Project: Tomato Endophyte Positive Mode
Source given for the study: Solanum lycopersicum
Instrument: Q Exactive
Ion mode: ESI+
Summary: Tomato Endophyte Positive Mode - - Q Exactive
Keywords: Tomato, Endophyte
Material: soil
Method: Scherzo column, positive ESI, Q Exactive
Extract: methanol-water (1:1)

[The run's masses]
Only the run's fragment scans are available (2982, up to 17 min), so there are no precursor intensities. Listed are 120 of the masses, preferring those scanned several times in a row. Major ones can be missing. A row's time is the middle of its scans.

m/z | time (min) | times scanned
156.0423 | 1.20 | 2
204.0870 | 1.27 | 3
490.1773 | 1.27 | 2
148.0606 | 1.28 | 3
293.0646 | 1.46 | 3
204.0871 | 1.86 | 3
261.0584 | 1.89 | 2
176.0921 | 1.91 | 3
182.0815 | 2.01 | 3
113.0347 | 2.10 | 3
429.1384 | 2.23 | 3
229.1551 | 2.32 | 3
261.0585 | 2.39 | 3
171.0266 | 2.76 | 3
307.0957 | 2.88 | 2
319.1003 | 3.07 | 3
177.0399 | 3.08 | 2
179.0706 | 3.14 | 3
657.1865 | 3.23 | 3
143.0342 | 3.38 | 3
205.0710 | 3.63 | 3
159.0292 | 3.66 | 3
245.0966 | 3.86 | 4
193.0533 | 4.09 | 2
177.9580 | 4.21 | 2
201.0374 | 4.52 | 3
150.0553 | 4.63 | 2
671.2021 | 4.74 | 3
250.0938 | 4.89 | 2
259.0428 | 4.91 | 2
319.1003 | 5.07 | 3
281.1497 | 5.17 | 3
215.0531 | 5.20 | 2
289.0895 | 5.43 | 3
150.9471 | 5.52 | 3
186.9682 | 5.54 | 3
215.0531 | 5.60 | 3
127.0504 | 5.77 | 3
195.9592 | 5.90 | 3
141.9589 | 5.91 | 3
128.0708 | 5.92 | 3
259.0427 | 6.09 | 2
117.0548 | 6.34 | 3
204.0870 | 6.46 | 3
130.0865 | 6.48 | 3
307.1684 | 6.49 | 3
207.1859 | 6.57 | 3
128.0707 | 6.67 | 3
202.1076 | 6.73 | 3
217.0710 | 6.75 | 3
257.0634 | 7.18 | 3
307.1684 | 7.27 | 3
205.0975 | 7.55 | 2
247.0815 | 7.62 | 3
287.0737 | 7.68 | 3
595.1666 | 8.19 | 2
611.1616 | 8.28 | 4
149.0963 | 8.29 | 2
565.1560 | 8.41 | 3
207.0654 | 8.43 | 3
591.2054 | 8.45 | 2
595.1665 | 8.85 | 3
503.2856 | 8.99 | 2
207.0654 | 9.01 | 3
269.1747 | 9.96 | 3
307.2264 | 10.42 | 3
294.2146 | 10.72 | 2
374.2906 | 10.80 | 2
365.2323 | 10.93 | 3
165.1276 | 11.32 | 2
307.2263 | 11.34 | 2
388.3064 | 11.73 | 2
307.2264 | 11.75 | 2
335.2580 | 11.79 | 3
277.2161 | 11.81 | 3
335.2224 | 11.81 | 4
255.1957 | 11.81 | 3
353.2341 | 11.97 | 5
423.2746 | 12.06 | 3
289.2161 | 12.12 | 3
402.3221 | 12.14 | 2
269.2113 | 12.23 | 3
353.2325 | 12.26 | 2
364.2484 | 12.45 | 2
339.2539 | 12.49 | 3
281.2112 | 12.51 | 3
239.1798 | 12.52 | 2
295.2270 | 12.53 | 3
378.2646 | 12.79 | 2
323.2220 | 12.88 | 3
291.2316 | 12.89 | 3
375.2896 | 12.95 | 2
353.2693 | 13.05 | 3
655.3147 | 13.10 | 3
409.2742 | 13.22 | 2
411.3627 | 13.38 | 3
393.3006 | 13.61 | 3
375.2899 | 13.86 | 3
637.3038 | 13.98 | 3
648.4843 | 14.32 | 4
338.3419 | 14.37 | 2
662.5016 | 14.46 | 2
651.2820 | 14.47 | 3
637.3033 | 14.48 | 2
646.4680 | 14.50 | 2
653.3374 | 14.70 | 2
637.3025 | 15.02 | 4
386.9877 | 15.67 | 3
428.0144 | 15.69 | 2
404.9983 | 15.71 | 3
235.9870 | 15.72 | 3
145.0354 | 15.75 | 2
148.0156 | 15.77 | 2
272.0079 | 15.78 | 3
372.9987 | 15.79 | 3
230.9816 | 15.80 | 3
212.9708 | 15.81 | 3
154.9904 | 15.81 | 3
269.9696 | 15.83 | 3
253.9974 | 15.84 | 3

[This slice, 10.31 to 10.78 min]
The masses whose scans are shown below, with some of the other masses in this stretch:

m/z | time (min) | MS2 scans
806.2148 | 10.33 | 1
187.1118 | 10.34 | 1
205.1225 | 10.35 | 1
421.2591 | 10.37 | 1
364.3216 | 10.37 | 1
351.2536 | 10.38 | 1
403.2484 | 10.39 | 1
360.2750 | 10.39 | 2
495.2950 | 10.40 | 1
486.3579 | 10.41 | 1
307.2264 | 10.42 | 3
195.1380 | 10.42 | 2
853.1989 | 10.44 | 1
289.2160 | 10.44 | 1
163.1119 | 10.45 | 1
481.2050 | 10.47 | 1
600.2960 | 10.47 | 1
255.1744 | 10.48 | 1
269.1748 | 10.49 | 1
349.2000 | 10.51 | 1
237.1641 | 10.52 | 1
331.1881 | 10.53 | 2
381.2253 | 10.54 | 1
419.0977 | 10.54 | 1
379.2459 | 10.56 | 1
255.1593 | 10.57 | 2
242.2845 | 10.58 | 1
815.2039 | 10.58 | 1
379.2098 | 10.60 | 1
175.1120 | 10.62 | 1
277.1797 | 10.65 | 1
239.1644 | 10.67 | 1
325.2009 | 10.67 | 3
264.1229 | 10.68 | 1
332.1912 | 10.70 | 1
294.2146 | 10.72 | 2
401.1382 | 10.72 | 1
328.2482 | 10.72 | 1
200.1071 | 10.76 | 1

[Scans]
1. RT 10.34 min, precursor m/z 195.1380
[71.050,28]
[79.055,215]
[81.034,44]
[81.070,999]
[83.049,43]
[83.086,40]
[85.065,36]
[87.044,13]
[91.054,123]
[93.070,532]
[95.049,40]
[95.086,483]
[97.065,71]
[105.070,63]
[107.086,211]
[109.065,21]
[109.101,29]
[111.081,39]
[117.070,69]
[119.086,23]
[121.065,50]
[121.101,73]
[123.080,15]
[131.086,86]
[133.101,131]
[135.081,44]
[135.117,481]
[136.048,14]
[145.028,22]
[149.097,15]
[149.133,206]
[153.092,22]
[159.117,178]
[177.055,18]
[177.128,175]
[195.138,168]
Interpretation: Composition C12H19O2+; not identified further. Confidence 1.00.
Peaks: 195.138 = precursor; 177.128 = C12H17O+ loss of H2O; 159.117 = C12H15+ loss of 2 H2O; 149.133 = C11H17+ loss of CH2O2; 135.117 = C10H15+ loss of C2H4O2; 135.081 = C9H11O+ loss of C3H8O; 133.101 = C10H13+ loss of C2H6O2; 131.086 = C10H11+; 121.101 = C9H13+ loss of C3H6O2; 121.065 = C8H9O+ loss of C4H10O; 117.070 = C9H9+; 107.086 = C8H11+ loss of C4H8O2; 105.070 = C8H9+ loss of C4H10O2; 97.065 = C6H9O+ loss of C6H10O; 95.086 = C7H11+; 95.049 = C6H7O+; 93.070 = C7H9+; 91.054 = C7H7+; 83.049 = C5H7O+; 81.070 = C6H9+; 81.034 = C5H5O+; 79.055 = C6H7+

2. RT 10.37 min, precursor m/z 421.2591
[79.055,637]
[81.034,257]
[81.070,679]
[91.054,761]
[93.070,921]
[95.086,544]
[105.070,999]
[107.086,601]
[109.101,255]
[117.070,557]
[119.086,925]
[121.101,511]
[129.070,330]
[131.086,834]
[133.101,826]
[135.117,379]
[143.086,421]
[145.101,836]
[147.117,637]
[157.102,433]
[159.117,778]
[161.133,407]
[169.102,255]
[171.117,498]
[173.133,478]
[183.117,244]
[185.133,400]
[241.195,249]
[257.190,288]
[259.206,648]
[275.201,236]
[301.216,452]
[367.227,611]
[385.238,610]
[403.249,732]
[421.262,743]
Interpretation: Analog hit: Bufalin | CC12CCC(O)CC1CCC1C2CCC2(C)C(c3ccc(=O)oc3)CCC12O | [M+H]+ | delta +34.0055 | +H2O2. (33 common, 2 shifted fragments) Ion C24H37O6+, neutral C24H36O6. Most simply two hydroxyls across a double bond, position undetermined. The scaffold is a hypothesis.
Peaks: 421.262 = precursor; 403.249 = C24H35O5+ loss of H2O; 385.238 = C24H33O4+ loss of 2 H2O; 185.133 = C14H17+; 183.117 = C14H15+; 173.133 = C13H17+; 171.117 = C13H15+; 169.102 = C13H13+; 161.133 = C12H17+; 159.117 = C12H15+; 157.102 = C12H13+; 147.117 = C11H15+; 145.101 = C11H13+; 143.086 = C11H11+; 135.117 = C10H15+; 133.101 = C10H13+; 131.086 = C10H11+; 129.070 = C10H9+; 121.101 = C9H13+; 119.086 = C9H11+; 117.070 = C9H9+; 109.101 = C8H13+; 107.086 = C8H11+; 105.070 = C8H9+; 95.086 = C7H11+; 93.070 = C7H9+; 91.054 = C7H7+; 81.070 = C6H9+; 79.055 = C6H7+

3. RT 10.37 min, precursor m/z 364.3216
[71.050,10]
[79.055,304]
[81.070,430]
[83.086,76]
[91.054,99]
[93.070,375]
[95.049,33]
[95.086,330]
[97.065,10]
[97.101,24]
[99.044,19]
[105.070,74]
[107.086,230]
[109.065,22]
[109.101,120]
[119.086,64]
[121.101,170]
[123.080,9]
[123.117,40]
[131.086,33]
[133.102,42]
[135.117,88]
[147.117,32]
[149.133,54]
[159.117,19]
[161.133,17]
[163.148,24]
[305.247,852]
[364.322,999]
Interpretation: Ion C23H42NO2+, likely [M]+ of C23H42NO2; structure open. Confidence 0.88. Class: Organonitrogen compounds.
Peaks: 364.322 = precursor; 305.247 = C20H33O2+ loss of C3H9N; 149.133 = C11H17+; 135.117 = C10H15+; 133.102 = C10H13+; 123.117 = C9H15+; 121.101 = C9H13+; 119.086 = C9H11+; 109.101 = C8H13+; 107.086 = C8H11+; 105.070 = C8H9+; 95.086 = C7H11+; 93.070 = C7H9+; 91.054 = C7H7+; 83.086 = C6H11+; 81.070 = C6H9+; 79.055 = C6H7+

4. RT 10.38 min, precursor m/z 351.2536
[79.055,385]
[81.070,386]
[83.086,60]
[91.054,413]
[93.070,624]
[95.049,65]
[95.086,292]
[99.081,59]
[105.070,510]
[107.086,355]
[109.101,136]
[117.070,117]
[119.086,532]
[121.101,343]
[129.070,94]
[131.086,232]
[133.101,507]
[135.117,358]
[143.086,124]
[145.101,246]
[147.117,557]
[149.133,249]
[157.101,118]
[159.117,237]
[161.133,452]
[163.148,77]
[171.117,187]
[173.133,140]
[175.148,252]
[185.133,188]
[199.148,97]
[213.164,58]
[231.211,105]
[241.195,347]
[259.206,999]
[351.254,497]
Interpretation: Composition C21H35O4+; not identified further. Confidence 1.00.
Peaks: 351.254 = precursor; 259.206 = C18H27O+ loss of C3H8O3; 241.195 = C18H25+; 231.211 = C17H27+; 185.133 = C14H17+; 175.148 = C13H19+; 173.133 = C13H17+; 171.117 = C13H15+; 163.148 = C12H19+; 161.133 = C12H17+; 159.117 = C12H15+; 157.101 = C12H13+; 149.133 = C11H17+; 147.117 = C11H15+; 145.101 = C11H13+; 143.086 = C11H11+; 135.117 = C10H15+; 133.101 = C10H13+; 131.086 = C10H11+; 129.070 = C10H9+; 121.101 = C9H13+; 119.086 = C9H11+; 117.070 = C9H9+; 109.101 = C8H13+; 107.086 = C8H11+; 105.070 = C8H9+; 99.081 = C6H11O+; 95.086 = C7H11+; 95.049 = C6H7O+; 93.070 = C7H9+; 91.054 = C7H7+; 83.086 = C6H11+; 81.070 = C6H9+; 79.055 = C6H7+

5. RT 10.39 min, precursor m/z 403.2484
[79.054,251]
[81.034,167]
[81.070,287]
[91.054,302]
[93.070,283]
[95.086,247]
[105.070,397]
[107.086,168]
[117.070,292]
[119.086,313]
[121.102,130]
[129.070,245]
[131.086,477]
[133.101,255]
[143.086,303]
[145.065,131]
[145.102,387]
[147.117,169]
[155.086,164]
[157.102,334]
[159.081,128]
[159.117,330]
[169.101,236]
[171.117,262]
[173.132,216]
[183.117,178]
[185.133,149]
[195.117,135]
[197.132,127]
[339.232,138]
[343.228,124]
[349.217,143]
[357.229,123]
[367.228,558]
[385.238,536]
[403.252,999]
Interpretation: Appears at about the same time as scan 2, and together they fit one molecule, C24H36O6, as [M+H]+ there and [M+H-H2O]+ here. So this ion is probably C24H35O5+.
Peaks: 403.252 = precursor; 385.238 = C24H33O4+ loss of H2O; 367.228 = C24H31O3+ loss of 2 H2O; 349.217 = C24H29O2+ loss of 3 H2O; 343.228 = C22H31O3+ loss of C2H4O2; 339.232 = C23H31O2+ loss of CH2O2 + H2O; 197.132 = C15H17+; 195.117 = C15H15+; 185.133 = C14H17+; 183.117 = C14H15+; 173.132 = C13H17+; 171.117 = C13H15+; 169.101 = C13H13+; 159.117 = C12H15+; 159.081 = C11H11O+; 157.102 = C12H13+; 155.086 = C12H11+; 147.117 = C11H15+; 145.102 = C11H13+; 145.065 = C10H9O+; 143.086 = C11H11+; 133.101 = C10H13+; 131.086 = C10H11+; 129.070 = C10H9+; 121.102 = C9H13+; 119.086 = C9H11+; 117.070 = C9H9+; 107.086 = C8H11+; 105.070 = C8H9+; 95.086 = C7H11+; 93.070 = C7H9+; 91.054 = C7H7+; 81.070 = C6H9+; 81.034 = C5H5O+; 79.054 = C6H7+

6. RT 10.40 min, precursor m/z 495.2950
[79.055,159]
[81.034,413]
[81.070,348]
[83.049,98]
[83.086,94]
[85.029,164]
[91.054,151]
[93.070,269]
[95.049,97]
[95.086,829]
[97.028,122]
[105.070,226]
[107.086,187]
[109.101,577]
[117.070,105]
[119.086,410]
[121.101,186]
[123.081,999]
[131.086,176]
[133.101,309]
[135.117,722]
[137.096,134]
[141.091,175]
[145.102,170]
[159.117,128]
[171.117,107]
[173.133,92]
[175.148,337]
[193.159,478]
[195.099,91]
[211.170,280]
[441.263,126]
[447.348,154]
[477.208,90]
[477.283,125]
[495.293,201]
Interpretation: Best ion formula, uncertain: C27H43O8+. Confidence 0.85.
Peaks: 495.293 = precursor; 441.263 = C27H37O5+ loss of 3 H2O; 211.170 = C13H23O2+; 193.159 = C13H21O+; 175.148 = C13H19+; 173.133 = C13H17+; 171.117 = C13H15+; 159.117 = C12H15+; 145.102 = C11H13+; 141.091 = C8H13O2+; 137.096 = C9H13O+; 135.117 = C10H15+; 133.101 = C10H13+; 131.086 = C10H11+; 123.081 = C8H11O+; 121.101 = C9H13+; 119.086 = C9H11+; 117.070 = C9H9+; 109.101 = C8H13+; 107.086 = C8H11+; 105.070 = C8H9+; 97.028 = C5H5O2+; 95.086 = C7H11+; 95.049 = C6H7O+; 93.070 = C7H9+; 91.054 = C7H7+; 85.029 = C4H5O2+; 83.086 = C6H11+; 83.049 = C5H7O+; 81.070 = C6H9+; 81.034 = C5H5O+; 79.055 = C6H7+

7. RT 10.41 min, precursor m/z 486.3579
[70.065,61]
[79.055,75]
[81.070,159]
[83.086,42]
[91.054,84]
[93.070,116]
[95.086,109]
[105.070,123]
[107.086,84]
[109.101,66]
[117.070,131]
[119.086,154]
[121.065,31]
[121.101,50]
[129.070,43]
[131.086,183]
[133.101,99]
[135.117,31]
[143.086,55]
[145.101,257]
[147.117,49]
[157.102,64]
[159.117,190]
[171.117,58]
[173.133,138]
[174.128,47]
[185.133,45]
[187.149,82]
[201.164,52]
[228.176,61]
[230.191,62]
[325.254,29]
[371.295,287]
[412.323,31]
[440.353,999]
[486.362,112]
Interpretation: Composition C30H48NO4+; not identified further. Confidence 0.99.
Peaks: 486.362 = precursor; 440.353 = C29H46NO2+ loss of CH2O2; 371.295 = C25H39O2+; 230.191 = C16H24N+; 228.176 = C16H22N+; 201.164 = C15H21+; 187.149 = C14H19+; 185.133 = C14H17+; 174.128 = C12H16N+; 173.133 = C13H17+; 171.117 = C13H15+; 159.117 = C12H15+; 157.102 = C12H13+; 147.117 = C11H15+; 145.101 = C11H13+; 143.086 = C11H11+; 133.101 = C10H13+; 131.086 = C10H11+; 129.070 = C10H9+; 121.101 = C9H13+; 119.086 = C9H11+; 117.070 = C9H9+; 109.101 = C8H13+; 107.086 = C8H11+; 105.070 = C8H9+; 95.086 = C7H11+; 93.070 = C7H9+; 91.054 = C7H7+; 83.086 = C6H11+; 81.070 = C6H9+; 79.055 = C6H7+; 70.065 = C4H8N+

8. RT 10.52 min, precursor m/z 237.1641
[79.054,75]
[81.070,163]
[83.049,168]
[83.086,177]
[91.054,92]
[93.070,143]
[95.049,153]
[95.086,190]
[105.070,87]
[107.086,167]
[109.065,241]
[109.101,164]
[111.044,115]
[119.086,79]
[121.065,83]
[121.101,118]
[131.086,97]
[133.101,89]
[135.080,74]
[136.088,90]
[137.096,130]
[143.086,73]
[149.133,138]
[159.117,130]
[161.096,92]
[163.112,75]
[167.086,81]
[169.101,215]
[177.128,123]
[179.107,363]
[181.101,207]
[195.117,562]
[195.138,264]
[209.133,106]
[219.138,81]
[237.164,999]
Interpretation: Best ion formula, uncertain: C18H21+. Confidence 0.68.
Peaks: 237.164 = precursor; 209.133 = C16H17+ loss of C2H4; 195.117 = C15H15+ loss of C3H6; 181.101 = C14H13+ loss of C4H8; 169.101 = C13H13+ loss of C5H8; 167.086 = C13H11+ loss of C5H10; 159.117 = C12H15+ loss of C6H6; 149.133 = C11H17+ loss of C7H4; 143.086 = C11H11+ loss of C7H10; 133.101 = C10H13+; 131.086 = C10H11+; 121.101 = C9H13+; 119.086 = C9H11+; 109.101 = C8H13+; 107.086 = C8H11+; 105.070 = C8H9+; 95.086 = C7H11+; 93.070 = C7H9+; 91.054 = C7H7+; 83.086 = C6H11+; 81.070 = C6H9+; 79.054 = C6H7+

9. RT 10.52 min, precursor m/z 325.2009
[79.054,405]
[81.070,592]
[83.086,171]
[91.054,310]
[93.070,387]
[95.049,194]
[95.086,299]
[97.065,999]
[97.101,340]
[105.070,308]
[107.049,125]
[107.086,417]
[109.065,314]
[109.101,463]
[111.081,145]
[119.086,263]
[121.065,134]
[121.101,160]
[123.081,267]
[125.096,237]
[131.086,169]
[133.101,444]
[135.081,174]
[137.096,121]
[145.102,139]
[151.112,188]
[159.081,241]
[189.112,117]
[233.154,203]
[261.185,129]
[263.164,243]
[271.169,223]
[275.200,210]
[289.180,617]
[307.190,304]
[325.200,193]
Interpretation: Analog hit: FA 18:2;O3 | [M+H-2H2O]+ | delta +31.9898 | +O2. 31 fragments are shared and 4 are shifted. Ion formula C18H29O5+. The scaffold is a hypothesis.
Peaks: 325.200 = precursor; 307.190 = C18H27O4+ loss of H2O; 289.180 = C18H25O3+ loss of 2 H2O; 271.169 = C18H23O2+ loss of 3 H2O; 261.185 = C17H25O2+ loss of CH2O2 + H2O; 189.112 = C9H17O4+; 151.112 = C10H15O+; 145.102 = C11H13+; 137.096 = C9H13O+; 135.081 = C9H11O+; 133.101 = C10H13+; 131.086 = C10H11+; 125.096 = C8H13O+; 123.081 = C8H11O+; 121.101 = C9H13+; 121.065 = C8H9O+; 119.086 = C9H11+; 109.101 = C8H13+; 109.065 = C7H9O+; 107.086 = C8H11+; 107.049 = C7H7O+; 105.070 = C8H9+; 97.101 = C7H13+; 97.065 = C6H9O+; 95.086 = C7H11+; 95.049 = C6H7O+; 93.070 = C7H9+; 91.054 = C7H7+; 83.086 = C6H11+; 81.070 = C6H9+; 79.054 = C6H7+

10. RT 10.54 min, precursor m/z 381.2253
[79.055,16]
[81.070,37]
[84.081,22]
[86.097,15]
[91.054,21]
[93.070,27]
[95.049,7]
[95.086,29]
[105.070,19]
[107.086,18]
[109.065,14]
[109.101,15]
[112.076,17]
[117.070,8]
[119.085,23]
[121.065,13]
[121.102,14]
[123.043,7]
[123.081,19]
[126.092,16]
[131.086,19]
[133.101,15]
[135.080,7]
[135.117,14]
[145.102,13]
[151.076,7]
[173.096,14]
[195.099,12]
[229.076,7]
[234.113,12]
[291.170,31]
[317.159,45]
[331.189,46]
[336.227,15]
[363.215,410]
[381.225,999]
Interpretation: Composition C19H34NaO6+; not identified further. This ion alone may not settle the call. Confidence 0.96.
Peaks: 381.225 = precursor; 363.215 = C19H32NaO5+ loss of H2O; 131.086 = C10H11+; 123.081 = C8H11O+; 119.085 = C9H11+; 107.086 = C8H11+; 105.070 = C8H9+; 95.086 = C7H11+; 93.070 = C7H9+; 91.054 = C7H7+; 81.070 = C6H9+; 79.055 = C6H7+

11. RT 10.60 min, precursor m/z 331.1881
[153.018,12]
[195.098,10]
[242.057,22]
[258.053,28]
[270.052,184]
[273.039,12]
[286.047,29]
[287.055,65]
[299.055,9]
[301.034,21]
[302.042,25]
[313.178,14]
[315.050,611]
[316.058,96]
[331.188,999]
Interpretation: Composition C18H28NaO4+; not identified further. A better scan would help confirm this.

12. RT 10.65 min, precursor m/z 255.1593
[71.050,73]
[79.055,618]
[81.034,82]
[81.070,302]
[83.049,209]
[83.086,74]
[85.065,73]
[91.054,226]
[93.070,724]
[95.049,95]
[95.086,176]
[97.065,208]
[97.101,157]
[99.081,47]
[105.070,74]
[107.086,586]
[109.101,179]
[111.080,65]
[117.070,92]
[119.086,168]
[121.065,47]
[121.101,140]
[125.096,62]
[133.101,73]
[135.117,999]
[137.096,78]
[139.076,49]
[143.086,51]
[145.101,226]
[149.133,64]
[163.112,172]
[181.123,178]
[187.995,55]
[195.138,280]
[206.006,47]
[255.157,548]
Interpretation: Precursor loses C2H4O2 to 195.138, C6H10O4 to 109.101. Tentative formulas, best first: C14H23O4+ 0.86. Assuming C14H23O4+: fragments: 195.138 C12H19O2+, 181.123 C11H17O2+, 163.112 C11H15O+, 149.133 C11H17+, 145.101 C11H13+, 143.086 C11H11+, 139.076 C8H11O2+, 137.096 C9H13O+, 135.117 C10H15+, 133.101 C10H13+, 125.096 C8H13O+, 121.101 C9H13+, 121.065 C8H9O+, 119.086 C9H11+, 117.070 C9H9+, 111.080 C7H11O+, 109.101 C8H13+, 107.086 C8H11+, 105.070 C8H9+, 99.081 C6H11O+, 97.101 C7H13+, 97.065 C6H9O+, 95.086 C7H11+, 95.049 C6H7O+, 93.070 C7H9+, 91.054 C7H7+, 85.065 C5H9O+, 83.086 C6H11+, 83.049 C5H7O+, 81.070 C6H9+, 81.034 C5H5O+, 79.055 C6H7+, 71.050 C4H7O+. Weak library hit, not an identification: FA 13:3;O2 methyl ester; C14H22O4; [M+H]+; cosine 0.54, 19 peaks.

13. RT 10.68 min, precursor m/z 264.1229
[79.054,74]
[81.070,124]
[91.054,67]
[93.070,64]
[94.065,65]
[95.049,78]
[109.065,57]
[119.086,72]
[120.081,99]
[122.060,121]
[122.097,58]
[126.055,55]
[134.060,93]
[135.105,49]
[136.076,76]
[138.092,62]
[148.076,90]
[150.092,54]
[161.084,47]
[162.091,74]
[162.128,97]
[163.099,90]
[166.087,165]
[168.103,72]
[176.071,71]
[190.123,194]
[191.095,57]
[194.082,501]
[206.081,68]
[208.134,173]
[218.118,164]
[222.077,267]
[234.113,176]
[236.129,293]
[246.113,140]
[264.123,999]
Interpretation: Composition C14H18NO4+; not identified further. Confidence 0.98.
Peaks: 264.123 = precursor; 246.113 = C14H16NO3+ loss of H2O; 236.129 = C13H18NO3+ loss of CO; 234.113 = C13H16NO3+ loss of CH2O; 222.077 = C11H12NO4+ loss of C3H6; 218.118 = C13H16NO2+ loss of CH2O2; 208.134 = C12H18NO2+ loss of C2O2; 206.081 = C11H12NO3+ loss of C3H6O; 194.082 = C10H12NO3+ loss of C4H6O; 191.095 = C11H13NO2+•; 190.123 = C12H16NO+ loss of C2H2O3; 176.071 = C10H10NO2+ loss of C4H8O2; 168.103 = C9H14NO2+ loss of C5H4O2; 166.087 = C9H12NO2+ loss of C5H6O2; 163.099 = C10H13NO+•; 162.128 = C11H16N+; 162.091 = C10H12NO+; 150.092 = C9H12NO+; 148.076 = C9H10NO+; 138.092 = C8H12NO+; 136.076 = C8H10NO+; 134.060 = C8H8NO+; 126.055 = C6H8NO2+; 122.097 = C8H12N+; 122.060 = C7H8NO+; 120.081 = C8H10N+; 119.086 = C9H11+; 109.065 = C7H9O+; 95.049 = C6H7O+; 94.065 = C6H8N+; 93.070 = C7H9+; 91.054 = C7H7+; 81.070 = C6H9+; 79.054 = C6H7+

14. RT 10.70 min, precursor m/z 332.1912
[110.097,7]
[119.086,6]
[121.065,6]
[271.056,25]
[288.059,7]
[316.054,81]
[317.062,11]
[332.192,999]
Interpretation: Best ion formula, uncertain: C18H28NaO4+. What was isolated is the M+1 isotope of that ion.

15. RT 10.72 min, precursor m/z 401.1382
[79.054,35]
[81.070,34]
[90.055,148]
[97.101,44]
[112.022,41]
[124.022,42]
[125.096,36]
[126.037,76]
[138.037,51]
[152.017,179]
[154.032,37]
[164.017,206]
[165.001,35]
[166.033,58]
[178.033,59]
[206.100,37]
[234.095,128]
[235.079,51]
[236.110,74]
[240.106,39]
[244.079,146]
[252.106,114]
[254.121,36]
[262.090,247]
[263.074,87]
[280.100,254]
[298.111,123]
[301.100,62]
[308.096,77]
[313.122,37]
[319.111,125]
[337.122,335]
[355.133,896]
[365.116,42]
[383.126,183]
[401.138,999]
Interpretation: Ion C17H25N2O7S+, likely [M+H]+ of C17H24N2O7S; structure open. Confidence 0.97. Class: Carboxylic acids and derivatives.
Peaks: 401.138 = precursor; 383.126 = C17H23N2O6S+ loss of H2O; 365.116 = C17H21N2O5S+ loss of 2 H2O; 355.133 = C16H23N2O5S+ loss of CH2O2; 337.122 = C16H21N2O4S+ loss of CH2O2 + H2O; 319.111 = C16H19N2O3S+; 313.122 = C14H21N2O4S+ loss of C3H4O3; 308.096 = C15H18NO4S+ loss of C2H7NO3; 301.100 = C16H17N2O2S+; 298.111 = C14H20NO4S+; 280.100 = C14H18NO3S+; 263.074 = C14H15O3S+; 262.090 = C14H16NO2S+; 252.106 = C13H18NO2S+; 244.079 = C14H14NOS+; 240.106 = C12H18NO2S+; 236.110 = C13H18NOS+; 235.079 = C13H15O2S+; 234.095 = C13H16NOS+; 206.100 = C12H16NS+; 178.033 = C9H8NOS+; 166.033 = C8H8NOS+; 164.017 = C8H6NOS+; 154.032 = C7H8NOS+; 152.017 = C7H6NOS+; 138.037 = C7H8NS+; 126.037 = C6H8NS+; 125.096 = C8H13O+; 124.022 = C6H6NS+; 112.022 = C5H6NS+; 97.101 = C7H13+; 90.055 = C3H8NO2+

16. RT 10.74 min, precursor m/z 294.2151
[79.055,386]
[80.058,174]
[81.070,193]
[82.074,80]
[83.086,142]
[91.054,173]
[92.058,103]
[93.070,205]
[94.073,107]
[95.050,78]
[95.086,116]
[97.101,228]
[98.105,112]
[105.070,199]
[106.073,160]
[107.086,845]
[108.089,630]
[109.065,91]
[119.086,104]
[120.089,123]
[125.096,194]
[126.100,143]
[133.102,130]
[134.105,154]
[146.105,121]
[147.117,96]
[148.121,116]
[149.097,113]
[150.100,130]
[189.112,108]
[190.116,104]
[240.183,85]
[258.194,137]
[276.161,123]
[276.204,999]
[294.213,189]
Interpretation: Composition C18H29O3+; not identified further. What was isolated is the M+1 isotope of that ion.

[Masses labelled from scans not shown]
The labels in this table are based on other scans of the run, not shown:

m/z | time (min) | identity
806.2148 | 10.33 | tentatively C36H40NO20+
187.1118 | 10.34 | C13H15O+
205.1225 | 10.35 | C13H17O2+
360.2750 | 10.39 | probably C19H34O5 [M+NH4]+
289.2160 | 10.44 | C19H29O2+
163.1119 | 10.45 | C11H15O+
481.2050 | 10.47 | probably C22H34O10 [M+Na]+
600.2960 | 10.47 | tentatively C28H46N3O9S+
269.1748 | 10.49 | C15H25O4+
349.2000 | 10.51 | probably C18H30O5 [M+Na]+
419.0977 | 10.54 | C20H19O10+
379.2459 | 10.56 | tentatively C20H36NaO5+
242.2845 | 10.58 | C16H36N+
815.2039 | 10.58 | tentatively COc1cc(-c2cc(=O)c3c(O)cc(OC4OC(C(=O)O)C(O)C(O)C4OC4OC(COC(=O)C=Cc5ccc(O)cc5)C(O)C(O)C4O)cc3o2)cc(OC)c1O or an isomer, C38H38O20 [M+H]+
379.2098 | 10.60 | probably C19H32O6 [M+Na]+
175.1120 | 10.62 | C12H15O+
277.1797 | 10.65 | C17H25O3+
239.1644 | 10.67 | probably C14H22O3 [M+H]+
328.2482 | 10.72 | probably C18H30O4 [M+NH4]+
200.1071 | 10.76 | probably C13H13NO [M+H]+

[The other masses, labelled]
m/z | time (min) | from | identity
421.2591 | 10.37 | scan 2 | probably C24H36O6 [M+H]+
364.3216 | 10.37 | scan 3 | probably C23H42NO2 [M]+
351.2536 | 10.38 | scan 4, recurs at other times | C21H35O4+ (perhaps background, or a peak's tail)
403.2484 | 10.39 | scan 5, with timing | probably [M+H-H2O]+ of the molecule that gives 421.2591 (C24H36O6)
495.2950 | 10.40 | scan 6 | tentatively C27H43O8+
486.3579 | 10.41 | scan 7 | C30H48NO4+
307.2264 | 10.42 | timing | probably [M+H-2H2O]+ of the molecule that gives 360.2750 (C19H34O5)
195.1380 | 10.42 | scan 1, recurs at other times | C12H19O2+ (perhaps background, or a peak's tail)
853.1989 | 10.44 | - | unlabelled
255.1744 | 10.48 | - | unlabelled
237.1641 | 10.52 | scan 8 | tentatively C18H21+
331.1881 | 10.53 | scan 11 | probably C18H28NaO4+
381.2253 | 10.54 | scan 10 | probably C19H34NaO6+
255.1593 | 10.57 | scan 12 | unlabelled
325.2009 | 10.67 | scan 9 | C18H29O5+
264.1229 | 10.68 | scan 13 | C14H18NO4+
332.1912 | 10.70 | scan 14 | perhaps an isotope peak of C18H28NaO4+
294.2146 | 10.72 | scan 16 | perhaps an isotope peak of C18H29O3+
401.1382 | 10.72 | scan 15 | probably C17H24N2O7S [M+H]+

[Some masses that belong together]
- At 10.37 min, 2 masses probably come from one molecule, C24H36O6: 421.2591 [M+H]+ and 403.2484 [M+H-H2O]+.
- At 10.39 min, 2 masses probably come from one molecule, C19H34O5: 360.2750 [M+NH4]+ and 307.2264 [M+H-2H2O]+.